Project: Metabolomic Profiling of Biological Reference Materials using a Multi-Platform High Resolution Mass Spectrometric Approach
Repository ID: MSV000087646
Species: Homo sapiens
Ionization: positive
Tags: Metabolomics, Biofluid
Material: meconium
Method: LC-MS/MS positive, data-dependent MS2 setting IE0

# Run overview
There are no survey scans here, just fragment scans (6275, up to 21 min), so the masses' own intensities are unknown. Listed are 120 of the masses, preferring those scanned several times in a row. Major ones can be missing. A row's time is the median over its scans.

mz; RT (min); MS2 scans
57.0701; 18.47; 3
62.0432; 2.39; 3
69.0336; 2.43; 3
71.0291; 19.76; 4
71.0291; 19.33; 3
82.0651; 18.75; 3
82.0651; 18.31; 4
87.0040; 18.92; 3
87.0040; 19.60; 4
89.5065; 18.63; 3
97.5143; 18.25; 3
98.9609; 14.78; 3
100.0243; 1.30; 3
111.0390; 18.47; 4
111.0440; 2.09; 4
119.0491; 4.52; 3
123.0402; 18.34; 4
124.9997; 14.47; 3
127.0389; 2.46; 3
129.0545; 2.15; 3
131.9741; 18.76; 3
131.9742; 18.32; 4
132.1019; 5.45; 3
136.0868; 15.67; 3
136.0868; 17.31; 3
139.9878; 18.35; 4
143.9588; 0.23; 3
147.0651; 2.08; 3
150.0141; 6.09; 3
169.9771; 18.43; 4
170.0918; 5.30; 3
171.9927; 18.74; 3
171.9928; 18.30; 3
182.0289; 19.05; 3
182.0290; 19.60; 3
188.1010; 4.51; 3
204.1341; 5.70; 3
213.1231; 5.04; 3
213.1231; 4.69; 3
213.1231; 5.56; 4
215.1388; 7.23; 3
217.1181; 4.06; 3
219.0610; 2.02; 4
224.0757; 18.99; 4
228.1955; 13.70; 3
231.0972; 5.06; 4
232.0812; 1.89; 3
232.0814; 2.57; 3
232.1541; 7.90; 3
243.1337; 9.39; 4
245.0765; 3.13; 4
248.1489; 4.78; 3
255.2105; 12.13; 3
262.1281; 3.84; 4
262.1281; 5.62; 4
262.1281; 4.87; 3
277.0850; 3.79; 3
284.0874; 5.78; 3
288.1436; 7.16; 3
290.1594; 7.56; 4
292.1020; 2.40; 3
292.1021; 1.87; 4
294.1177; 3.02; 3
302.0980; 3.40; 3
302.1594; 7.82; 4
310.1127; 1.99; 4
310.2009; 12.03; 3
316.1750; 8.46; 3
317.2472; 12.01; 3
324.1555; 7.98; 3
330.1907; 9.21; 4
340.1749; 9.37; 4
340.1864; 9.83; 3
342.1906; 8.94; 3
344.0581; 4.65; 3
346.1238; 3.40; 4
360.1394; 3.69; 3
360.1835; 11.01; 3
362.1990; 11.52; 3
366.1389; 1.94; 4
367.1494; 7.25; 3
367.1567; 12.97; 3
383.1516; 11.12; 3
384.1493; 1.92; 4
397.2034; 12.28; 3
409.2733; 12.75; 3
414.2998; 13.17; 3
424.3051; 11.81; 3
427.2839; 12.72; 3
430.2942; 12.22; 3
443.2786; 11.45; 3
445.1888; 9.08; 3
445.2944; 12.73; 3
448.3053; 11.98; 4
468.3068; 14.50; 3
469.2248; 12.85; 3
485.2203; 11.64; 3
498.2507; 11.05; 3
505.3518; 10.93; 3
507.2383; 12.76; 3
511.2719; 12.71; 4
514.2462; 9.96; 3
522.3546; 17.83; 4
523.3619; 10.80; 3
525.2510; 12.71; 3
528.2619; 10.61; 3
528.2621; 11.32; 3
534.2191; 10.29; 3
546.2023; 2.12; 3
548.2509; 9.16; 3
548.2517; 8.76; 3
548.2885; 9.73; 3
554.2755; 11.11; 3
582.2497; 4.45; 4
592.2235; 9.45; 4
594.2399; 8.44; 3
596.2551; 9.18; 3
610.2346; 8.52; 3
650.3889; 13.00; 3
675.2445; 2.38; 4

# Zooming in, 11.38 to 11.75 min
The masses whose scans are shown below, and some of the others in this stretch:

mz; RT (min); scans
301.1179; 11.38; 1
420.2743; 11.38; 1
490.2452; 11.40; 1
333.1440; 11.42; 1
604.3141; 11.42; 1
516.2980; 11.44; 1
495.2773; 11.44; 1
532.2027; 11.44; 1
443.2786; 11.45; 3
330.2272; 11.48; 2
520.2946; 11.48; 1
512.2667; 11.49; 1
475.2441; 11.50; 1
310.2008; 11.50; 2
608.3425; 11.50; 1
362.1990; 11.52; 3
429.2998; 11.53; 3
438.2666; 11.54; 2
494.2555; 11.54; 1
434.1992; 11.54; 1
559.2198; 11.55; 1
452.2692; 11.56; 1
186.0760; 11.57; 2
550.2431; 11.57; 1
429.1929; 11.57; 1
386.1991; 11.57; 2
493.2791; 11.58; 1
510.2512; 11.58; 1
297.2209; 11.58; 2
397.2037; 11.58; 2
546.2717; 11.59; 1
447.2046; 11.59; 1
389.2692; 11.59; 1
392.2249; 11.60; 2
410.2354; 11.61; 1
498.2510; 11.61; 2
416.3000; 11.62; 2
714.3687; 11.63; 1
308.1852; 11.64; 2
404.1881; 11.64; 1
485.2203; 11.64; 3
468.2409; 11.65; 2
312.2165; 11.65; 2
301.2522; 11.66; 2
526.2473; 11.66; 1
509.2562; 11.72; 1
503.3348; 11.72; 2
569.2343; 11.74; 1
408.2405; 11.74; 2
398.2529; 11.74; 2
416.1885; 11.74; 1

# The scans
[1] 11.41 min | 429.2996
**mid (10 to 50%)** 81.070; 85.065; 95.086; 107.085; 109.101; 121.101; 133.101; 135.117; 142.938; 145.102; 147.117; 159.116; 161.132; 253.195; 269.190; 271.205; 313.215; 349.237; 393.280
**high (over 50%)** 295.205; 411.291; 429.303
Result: Neutral losses: 2 H2O to 393.280. Small ions: 161.132 C12H17+, 159.116 C12H15+, 147.117 C11H15+, 135.117 C10H15+, 133.101 C10H13+, 121.101 C9H13+, 109.101 C8H13+, 107.085 C8H11+, 95.086 C7H11+, 85.065 C5H9O+, 81.070 C6H9+. No formula scored well. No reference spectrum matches.

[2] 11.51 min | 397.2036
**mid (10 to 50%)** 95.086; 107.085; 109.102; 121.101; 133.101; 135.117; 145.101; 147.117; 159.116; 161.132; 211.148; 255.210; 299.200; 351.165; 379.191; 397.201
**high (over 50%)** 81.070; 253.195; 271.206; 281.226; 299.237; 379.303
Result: Likely formula C21H32O5S ([M+H]+, ion C21H33O5S+). (p = 0.80). Likely class: Steroids and steroid derivatives.
Structure candidates for C21H32O5S [M+H]+, most likely first:
- CC(=O)C1=CCC2C3CCC4CC(OS(=O)(=O)O)CCC4(C)C3CCC12C (in silico) (9%)
- CC(=O)C1CCC2C3CC=C4CCCC(OS(=O)(=O)O)C4(C)C3CCC12C (3%)
- not listed (88%)
Peak assignments:
- 81.070: C6H9+
- 95.086: C7H11+
- 107.085: C8H11+
- 109.102: C8H13+
- 121.101: C9H13+
- 133.101: C10H13+
- 135.117: C10H15+
- 145.101: C11H13+
- 147.117: C11H15+
- 159.116: C12H15+
- 161.132: C12H17+
- 211.148: C16H19+
- 253.195: C19H25+
- 255.210: C19H27+
- 271.206: C19H27O+
- 299.200: C20H27O2+
- 299.237: C21H31O+ (loss of H2O4S)
- 397.201: C21H33O5S+ precursor

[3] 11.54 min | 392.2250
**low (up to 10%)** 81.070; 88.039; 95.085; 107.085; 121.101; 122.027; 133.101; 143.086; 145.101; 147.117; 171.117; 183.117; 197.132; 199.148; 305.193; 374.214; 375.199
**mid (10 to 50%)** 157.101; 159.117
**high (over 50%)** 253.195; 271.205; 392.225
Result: Tentative composition C22H34NO3S+. (p = 0.69).
Peak assignments:
- 81.070: C6H9+
- 88.039: C3H6NO2+
- 107.085: C8H11+
- 121.101: C9H13+
- 122.027: C3H8NO2S+
- 143.086: C11H11+
- 145.101: C11H13+
- 147.117: C11H15+
- 157.101: C12H13+
- 159.117: C12H15+
- 171.117: C13H15+
- 197.132: C15H17+
- 199.148: C15H19+
- 253.195: C19H25+
- 271.205: C19H27O+
- 305.193: C19H29OS+ (loss of C3H5NO2)
- 374.214: C22H32NO2S+ (loss of H2O)
- 375.199: C22H31O3S+ (loss of NH3)
- 392.225: C22H34NO3S+ precursor

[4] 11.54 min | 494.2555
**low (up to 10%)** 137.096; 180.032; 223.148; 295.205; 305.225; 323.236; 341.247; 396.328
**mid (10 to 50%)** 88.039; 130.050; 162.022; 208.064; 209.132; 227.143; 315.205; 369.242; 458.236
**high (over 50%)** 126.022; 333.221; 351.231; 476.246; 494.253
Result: Neutral losses: H2O to 476.246, 2 H2O to 458.236. Formula candidates: C26H40NO6S+ 0.67. Under C26H40NO6S+: peaks explained: 476.246 C26H38NO5S+, 458.236 C26H36NO4S+, 369.242 C24H33O3+, 351.231 C24H31O2+, 341.247 C23H33O2+, 333.221 C24H29O+, 323.236 C23H31O+, 305.225 C23H29+, 295.205 C21H27O+, 227.143 C16H19O+, 223.148 C17H19+, 209.132 C16H17+, 208.064 C7H14NO4S+, 180.032 C5H10NO4S+, 162.022 C5H8NO3S+, 137.096 C9H13O+, 130.050 C5H8NO3+, 126.022 C2H8NO3S+, 88.039 C3H6NO2+. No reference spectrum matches. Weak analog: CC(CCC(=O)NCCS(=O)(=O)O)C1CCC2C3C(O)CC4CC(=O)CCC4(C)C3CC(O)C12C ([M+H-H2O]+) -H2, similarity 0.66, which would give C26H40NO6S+.

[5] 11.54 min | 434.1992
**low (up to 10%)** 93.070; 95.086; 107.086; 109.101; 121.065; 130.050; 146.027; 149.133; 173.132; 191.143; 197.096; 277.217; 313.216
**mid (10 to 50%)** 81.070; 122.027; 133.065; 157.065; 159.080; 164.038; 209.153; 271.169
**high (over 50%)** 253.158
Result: Likely formula C23H31NO5S ([M+H]+, ion C23H32NO5S+). (p = 0.94).
Peak assignments:
- 81.070: C6H9+
- 93.070: C7H9+
- 95.086: C7H11+
- 107.086: C8H11+
- 122.027: C3H8NO2S+
- 130.050: C5H8NO3+
- 133.065: C9H9O+
- 157.065: C11H9O+
- 159.080: C11H11O+
- 164.038: C5H10NO3S+
- 209.153: C13H21O2+
- 253.158: C18H21O+
- 271.169: C18H23O2+
- 313.216: C21H29O2+

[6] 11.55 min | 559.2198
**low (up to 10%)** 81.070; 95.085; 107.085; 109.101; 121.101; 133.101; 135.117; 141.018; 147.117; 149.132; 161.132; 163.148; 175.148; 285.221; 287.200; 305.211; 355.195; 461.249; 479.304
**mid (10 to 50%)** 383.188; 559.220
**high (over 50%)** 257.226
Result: Neutral losses: C6H8O6 to 383.188. Small ions: 161.132 C12H17+, 147.117 C11H15+, 135.117 C10H15+. Formula candidates: C35H31N2O5+ 0.19; C33H32N2NaO5+ 0.13; C29H36ClN2O7+ 0.10. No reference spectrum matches.

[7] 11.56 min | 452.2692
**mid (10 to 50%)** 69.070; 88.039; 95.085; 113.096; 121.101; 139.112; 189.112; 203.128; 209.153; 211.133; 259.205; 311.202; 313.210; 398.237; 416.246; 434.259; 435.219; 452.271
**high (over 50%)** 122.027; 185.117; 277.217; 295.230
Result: Neutral losses: H2O to 434.259, 3 H2O to 398.237. Small ions: 139.112 C9H15O+, 121.101 C9H13+, 113.096 C7H13O+, 95.085 C7H11+, 88.039 C3H6NO2+, 69.070 C5H9+. No formula scored well. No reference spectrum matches.

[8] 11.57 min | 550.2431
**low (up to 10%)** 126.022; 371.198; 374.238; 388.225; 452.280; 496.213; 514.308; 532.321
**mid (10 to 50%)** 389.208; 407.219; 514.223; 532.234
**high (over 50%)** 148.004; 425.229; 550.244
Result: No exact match. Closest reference: a known compound, CC(CCC(=O)NCCS(=O)(=O)O)C1CCC2C3C(O)CC4CC(=O)CCC4(C)C3CC(O)C12C ([M+Na]+ 536.2652), shifted by +13.9793 (+O -H2). So [M+Na]+ of C26H41NO8S. Likely change: CH2 oxidized to a carbonyl. The link is tentative.
Peak assignments:
- 126.022: C2H8NO3S+
- 148.004: C2H7NNaO3S+
- 425.229: C24H34NaO5+
- 532.234: C26H39NNaO7S+ (loss of H2O)
- 550.244: C26H41NNaO8S+ precursor

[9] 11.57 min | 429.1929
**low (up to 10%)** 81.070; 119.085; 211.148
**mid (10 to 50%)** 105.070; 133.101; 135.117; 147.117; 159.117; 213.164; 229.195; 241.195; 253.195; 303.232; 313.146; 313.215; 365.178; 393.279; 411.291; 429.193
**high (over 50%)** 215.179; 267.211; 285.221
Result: Likely formula C21H32O7S ([M+H]+, ion C21H33O7S+). (p = 0.91).
Peak assignments:
- 81.070: C6H9+
- 105.070: C8H9+
- 119.085: C9H11+
- 133.101: C10H13+
- 135.117: C10H15+
- 147.117: C11H15+
- 159.117: C12H15+
- 211.148: C16H19+
- 213.164: C16H21+
- 215.179: C16H23+
- 229.195: C17H25+
- 241.195: C18H25+
- 253.195: C19H25+
- 267.211: C20H27+
- 285.221: C20H29O+
- 303.232: C20H31O2+
- 313.146: C16H25O4S+
- 365.178: C20H29O4S+ (loss of CH2O2 + H2O)
- 429.193: C21H33O7S+ precursor

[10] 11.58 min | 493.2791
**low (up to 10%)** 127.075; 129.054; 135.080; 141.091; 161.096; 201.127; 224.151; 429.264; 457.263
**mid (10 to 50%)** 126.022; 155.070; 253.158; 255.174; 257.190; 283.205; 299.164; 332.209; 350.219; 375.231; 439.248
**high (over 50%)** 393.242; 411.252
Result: Likely formula C27H40O8 ([M+H]+, ion C27H41O8+). (p = 0.85).
Peak assignments:
- 127.075: C7H11O2+
- 129.054: C6H9O3+
- 135.080: C9H11O+
- 141.091: C8H13O2+
- 155.070: C8H11O3+
- 161.096: C11H13O+
- 201.127: C14H17O+
- 253.158: C18H21O+
- 255.174: C18H23O+
- 257.190: C18H25O+
- 283.205: C20H27O+
- 299.164: C19H23O3+
- 375.231: C26H31O2+
- 393.242: C26H33O3+
- 411.252: C26H35O4+
- 429.264: C26H37O5+ (loss of CH2O2 + H2O)
- 439.248: C27H35O5+ (loss of 3 H2O)

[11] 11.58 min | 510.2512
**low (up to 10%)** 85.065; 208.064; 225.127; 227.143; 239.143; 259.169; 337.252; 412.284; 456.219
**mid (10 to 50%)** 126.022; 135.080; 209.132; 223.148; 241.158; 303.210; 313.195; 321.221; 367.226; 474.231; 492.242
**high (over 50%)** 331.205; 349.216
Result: Tentative composition C26H40NO7S+. (p = 0.58).
Peak assignments:
- 85.065: C5H9O+
- 126.022: C2H8NO3S+
- 135.080: C9H11O+
- 208.064: C7H14NO4S+
- 209.132: C16H17+
- 223.148: C17H19+
- 225.127: C16H17O+
- 227.143: C16H19O+
- 239.143: C17H19O+
- 241.158: C17H21O+
- 259.169: C17H23O2+
- 303.210: C23H27+
- 313.195: C24H25+
- 321.221: C23H29O+
- 331.205: C24H27O+
- 337.252: C24H33O+
- 349.216: C24H29O2+
- 367.226: C24H31O3+
- 412.284: C26H38NO3+ (loss of H2O4S)
- 456.219: C26H34NO4S+ (loss of 3 H2O)
- 474.231: C26H36NO5S+ (loss of 2 H2O)
- 492.242: C26H38NO6S+ (loss of H2O)

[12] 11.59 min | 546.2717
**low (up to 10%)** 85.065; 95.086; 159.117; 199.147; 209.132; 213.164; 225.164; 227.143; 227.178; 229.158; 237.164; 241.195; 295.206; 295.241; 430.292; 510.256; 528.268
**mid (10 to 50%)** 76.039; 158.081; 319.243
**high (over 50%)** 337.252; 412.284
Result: Composition C26H44NO9S+; not identified further. (p = 0.98). Likely class: Steroids and steroid derivatives.
Peak assignments:
- 76.039: C2H6NO2+
- 158.081: C7H12NO3+
- 159.117: C12H15+
- 199.147: C15H19+
- 209.132: C16H17+
- 213.164: C16H21+
- 225.164: C17H21+
- 227.143: C16H19O+
- 241.195: C18H25+
- 319.243: C24H31+
- 337.252: C24H33O+

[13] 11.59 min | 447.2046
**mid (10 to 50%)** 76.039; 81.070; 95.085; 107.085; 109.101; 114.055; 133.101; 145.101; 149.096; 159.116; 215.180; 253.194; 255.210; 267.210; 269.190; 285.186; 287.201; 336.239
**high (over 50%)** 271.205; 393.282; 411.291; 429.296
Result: Small ions: 159.116 C12H15+, 149.096 C10H13O+, 145.101 C11H13+, 133.101 C10H13+, 114.055 C5H8NO2+, 109.101 C8H13+, 107.085 C8H11+, 95.085 C7H11+, 81.070 C6H9+, 76.039 C2H6NO2+. No formula scored well. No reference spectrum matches.

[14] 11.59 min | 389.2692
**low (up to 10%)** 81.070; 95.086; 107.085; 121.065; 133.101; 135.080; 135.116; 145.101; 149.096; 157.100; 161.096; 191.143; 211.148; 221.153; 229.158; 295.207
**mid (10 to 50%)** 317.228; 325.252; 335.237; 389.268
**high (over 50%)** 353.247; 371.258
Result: Composition C24H37O4+; not identified further. (p = 1.00). Likely class: Steroids and steroid derivatives.
Peak assignments:
- 81.070: C6H9+
- 95.086: C7H11+
- 107.085: C8H11+
- 121.065: C8H9O+
- 133.101: C10H13+
- 135.080: C9H11O+
- 135.116: C10H15+
- 145.101: C11H13+
- 149.096: C10H13O+
- 157.100: C12H13+
- 161.096: C11H13O+
- 191.143: C13H19O+
- 211.148: C16H19+
- 221.153: C14H21O2+
- 229.158: C16H21O+
- 295.207: C21H27O+
- 325.252: C23H33O+ (loss of CH2O2 + H2O)
- 335.237: C24H31O+ (loss of 3 H2O)
- 353.247: C24H33O2+ (loss of 2 H2O)
- 371.258: C24H35O3+ (loss of H2O)
- 389.268: C24H37O4+ precursor

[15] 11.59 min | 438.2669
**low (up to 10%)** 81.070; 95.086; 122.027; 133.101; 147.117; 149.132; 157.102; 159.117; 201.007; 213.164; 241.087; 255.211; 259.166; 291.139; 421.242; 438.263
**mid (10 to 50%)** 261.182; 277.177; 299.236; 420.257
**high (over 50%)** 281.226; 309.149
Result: Likely formula C24H39NO4S ([M+H]+, ion C24H40NO4S+).

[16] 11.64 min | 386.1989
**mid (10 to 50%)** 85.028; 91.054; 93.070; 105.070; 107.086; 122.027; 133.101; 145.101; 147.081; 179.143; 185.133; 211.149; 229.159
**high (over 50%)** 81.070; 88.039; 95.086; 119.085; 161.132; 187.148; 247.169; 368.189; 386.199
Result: Composition C19H32NO5S+; not identified further. (p = 0.93).
Peak assignments:
- 81.070: C6H9+
- 85.028: C4H5O2+
- 88.039: C3H6NO2+
- 91.054: C7H7+
- 93.070: C7H9+
- 95.086: C7H11+
- 105.070: C8H9+
- 107.086: C8H11+
- 119.085: C9H11+
- 122.027: C3H8NO2S+
- 133.101: C10H13+
- 145.101: C11H13+
- 147.081: C10H11O+
- 161.132: C12H17+
- 179.143: C12H19O+
- 185.133: C14H17+
- 187.148: C14H19+
- 211.149: C16H19+
- 229.159: C16H21O+
- 247.169: C16H23O2+
- 368.189: C19H30NO4S+ (loss of H2O)
- 386.199: C19H32NO5S+ precursor

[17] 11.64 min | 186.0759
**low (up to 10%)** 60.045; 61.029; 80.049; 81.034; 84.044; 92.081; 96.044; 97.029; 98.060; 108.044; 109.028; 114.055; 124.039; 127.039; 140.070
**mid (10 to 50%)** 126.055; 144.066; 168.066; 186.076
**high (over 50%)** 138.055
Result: Composition C8H12NO4+; not identified further. (p = 1.00).
Peak assignments:
- 96.044: C5H6NO+ (loss of C3H6O3)
- 98.060: C5H8NO+ (loss of C3H4O3)
- 126.055: C6H8NO2+ (loss of C2H4O2)
- 127.039: C6H7O3+ (loss of C2H5NO)
- 138.055: C7H8NO2+ (loss of CH4O2)
- 144.066: C6H10NO3+ (loss of C2H2O)
- 168.066: C8H10NO3+ (loss of H2O)
- 186.076: C8H12NO4+ precursor

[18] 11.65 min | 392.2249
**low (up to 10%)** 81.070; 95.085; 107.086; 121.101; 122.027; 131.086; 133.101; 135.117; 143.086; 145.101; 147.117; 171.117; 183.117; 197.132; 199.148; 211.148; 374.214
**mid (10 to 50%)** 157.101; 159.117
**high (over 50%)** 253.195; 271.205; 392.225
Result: Tentative composition C22H34NO3S+. (p = 0.69).
Peak assignments:
- 81.070: C6H9+
- 107.086: C8H11+
- 121.101: C9H13+
- 122.027: C3H8NO2S+
- 143.086: C11H11+
- 145.101: C11H13+
- 157.101: C12H13+
- 159.117: C12H15+
- 171.117: C13H15+
- 197.132: C15H17+
- 199.148: C15H19+
- 253.195: C19H25+
- 271.205: C19H27O+
- 374.214: C22H32NO2S+ (loss of H2O)
- 392.225: C22H34NO3S+ precursor

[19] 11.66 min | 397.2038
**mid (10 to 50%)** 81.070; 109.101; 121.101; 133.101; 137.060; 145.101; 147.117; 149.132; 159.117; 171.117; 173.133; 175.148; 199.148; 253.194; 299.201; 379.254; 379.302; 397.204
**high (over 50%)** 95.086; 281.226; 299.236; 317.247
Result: Likely formula C21H32O5S ([M+H]+, ion C21H33O5S+). (p = 0.82).
Structure candidates for C21H32O5S [M+H]+, most likely first:
- CC(=O)C1=CCC2C3CCC4CC(OS(=O)(=O)O)CCC4(C)C3CCC12C (in silico) (9%)
- CC(=O)C1CCC2C3CC=C4CCCC(OS(=O)(=O)O)C4(C)C3CCC12C (3%)
- not listed (88%)
Peak assignments:
- 81.070: C6H9+
- 95.086: C7H11+
- 109.101: C8H13+
- 121.101: C9H13+
- 133.101: C10H13+
- 137.060: C8H9O2+
- 145.101: C11H13+
- 147.117: C11H15+
- 149.132: C11H17+
- 159.117: C12H15+
- 171.117: C13H15+
- 173.133: C13H17+
- 175.148: C13H19+
- 199.148: C15H19+
- 253.194: C19H25+
- 299.201: C20H27O2+
- 299.236: C21H31O+ (loss of H2O4S)
- 317.247: C21H33O2+ (loss of SO3)
- 397.204: C21H33O5S+ precursor

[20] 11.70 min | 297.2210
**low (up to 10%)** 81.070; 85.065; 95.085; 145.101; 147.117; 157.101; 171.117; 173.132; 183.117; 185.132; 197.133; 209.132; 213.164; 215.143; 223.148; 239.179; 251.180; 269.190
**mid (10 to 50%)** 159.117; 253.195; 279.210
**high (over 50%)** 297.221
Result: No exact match. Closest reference: pregnenolone, CC(=O)C1CCC2C3CC=C4CC(O)CCC4(C)C3CCC12C ([M+H-H2O]+ 299.2369), shifted by -2.0157 (-H2). That gives C21H29O+. Treat the relationship as a lead only.
Peak assignments:
- 81.070: C6H9+
- 85.065: C5H9O+
- 95.085: C7H11+
- 145.101: C11H13+
- 147.117: C11H15+
- 157.101: C12H13+
- 159.117: C12H15+
- 171.117: C13H15+
- 173.132: C13H17+
- 183.117: C14H15+
- 185.132: C14H17+
- 197.133: C15H17+
- 209.132: C16H17+ (loss of C5H12O)
- 213.164: C16H21+ (loss of C5H8O)
- 215.143: C15H19O+ (loss of C6H10)
- 223.148: C17H19+ (loss of C4H10O)
- 239.179: C18H23+ (loss of C3H6O)
- 253.195: C19H25+ (loss of C2H4O)
- 279.210: C21H27+ (loss of H2O)
- 297.221: C21H29O+ precursor

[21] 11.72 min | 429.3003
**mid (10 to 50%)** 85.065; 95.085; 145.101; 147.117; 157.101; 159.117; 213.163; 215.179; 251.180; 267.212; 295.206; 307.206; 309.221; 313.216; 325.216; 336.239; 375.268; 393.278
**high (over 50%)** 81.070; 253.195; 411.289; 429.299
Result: Composition C27H41O4+; not identified further. This scan alone may not settle the call. (p = 0.92).
Peak assignments:
- 81.070: C6H9+
- 85.065: C5H9O+
- 95.085: C7H11+
- 145.101: C11H13+
- 147.117: C11H15+
- 157.101: C12H13+
- 159.117: C12H15+
- 213.163: C16H21+
- 215.179: C16H23+
- 251.180: C19H23+
- 253.195: C19H25+
- 295.206: C21H27O+
- 309.221: C22H29O+
- 313.216: C21H29O2+
- 325.216: C22H29O2+
- 375.268: C27H35O+ (loss of 3 H2O)
- 393.278: C27H37O2+ (loss of 2 H2O)
- 411.289: C27H39O3+ (loss of H2O)
- 429.299: C27H41O4+ precursor

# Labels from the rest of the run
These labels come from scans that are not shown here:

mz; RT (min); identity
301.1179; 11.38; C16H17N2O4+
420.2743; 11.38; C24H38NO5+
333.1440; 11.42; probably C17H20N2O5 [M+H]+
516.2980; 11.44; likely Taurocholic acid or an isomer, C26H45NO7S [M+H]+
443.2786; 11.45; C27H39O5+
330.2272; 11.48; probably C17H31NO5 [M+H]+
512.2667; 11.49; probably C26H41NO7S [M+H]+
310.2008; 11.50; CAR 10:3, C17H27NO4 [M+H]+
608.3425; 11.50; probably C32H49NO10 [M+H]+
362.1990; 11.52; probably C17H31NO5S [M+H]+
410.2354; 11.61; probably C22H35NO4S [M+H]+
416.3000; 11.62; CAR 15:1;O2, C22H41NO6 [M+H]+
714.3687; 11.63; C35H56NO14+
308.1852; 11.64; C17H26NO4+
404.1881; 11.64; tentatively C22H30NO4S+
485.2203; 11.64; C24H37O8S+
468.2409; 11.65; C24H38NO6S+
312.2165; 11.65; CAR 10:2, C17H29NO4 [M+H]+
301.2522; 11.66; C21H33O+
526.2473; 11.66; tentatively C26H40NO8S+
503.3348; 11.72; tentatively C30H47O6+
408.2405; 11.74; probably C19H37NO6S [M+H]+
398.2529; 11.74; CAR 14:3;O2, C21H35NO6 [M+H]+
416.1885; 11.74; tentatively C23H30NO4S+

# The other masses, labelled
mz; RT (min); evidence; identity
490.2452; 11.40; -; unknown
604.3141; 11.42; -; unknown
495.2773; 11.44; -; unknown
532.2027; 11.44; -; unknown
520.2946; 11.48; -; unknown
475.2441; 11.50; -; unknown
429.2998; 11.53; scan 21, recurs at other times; probably C27H41O4+ (perhaps background, or a peak's tail)
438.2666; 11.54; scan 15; probably C24H39NO4S [M+H]+
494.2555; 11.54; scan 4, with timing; probably [M+H-H2O]+ of the molecule that gives 512.2667 (C26H41NO7S)
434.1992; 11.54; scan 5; probably C23H31NO5S [M+H]+
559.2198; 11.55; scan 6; unknown
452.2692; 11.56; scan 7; unknown
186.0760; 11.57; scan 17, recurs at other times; C8H12NO4+ (perhaps background, or a peak's tail)
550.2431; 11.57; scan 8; probably C26H41NO8S [M+Na]+
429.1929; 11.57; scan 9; probably C21H32O7S [M+H]+
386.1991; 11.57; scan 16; C19H32NO5S+
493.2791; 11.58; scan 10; probably C27H40O8 [M+H]+
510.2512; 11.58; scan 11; tentatively C26H40NO7S+
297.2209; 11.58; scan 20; C21H29O+
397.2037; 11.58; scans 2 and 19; probably C21H32O5S [M+H]+
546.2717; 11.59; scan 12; C26H44NO9S+
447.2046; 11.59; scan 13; unknown
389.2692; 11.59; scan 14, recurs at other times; C24H37O4+ (perhaps background, or a peak's tail)
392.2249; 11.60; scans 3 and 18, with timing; probably [M+H-H2O]+ of the molecule that gives 410.2354 (C22H35NO4S)
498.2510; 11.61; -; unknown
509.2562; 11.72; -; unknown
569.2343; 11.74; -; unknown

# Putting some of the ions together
- At 11.49 min, 2 masses probably come from one molecule, C26H41NO7S: 512.2667 [M+H]+ and 494.2555 [M+H-H2O]+.
- At 11.61 min, 2 masses probably come from one molecule, C22H35NO4S: 410.2354 [M+H]+ and 392.2249 [M+H-H2O]+.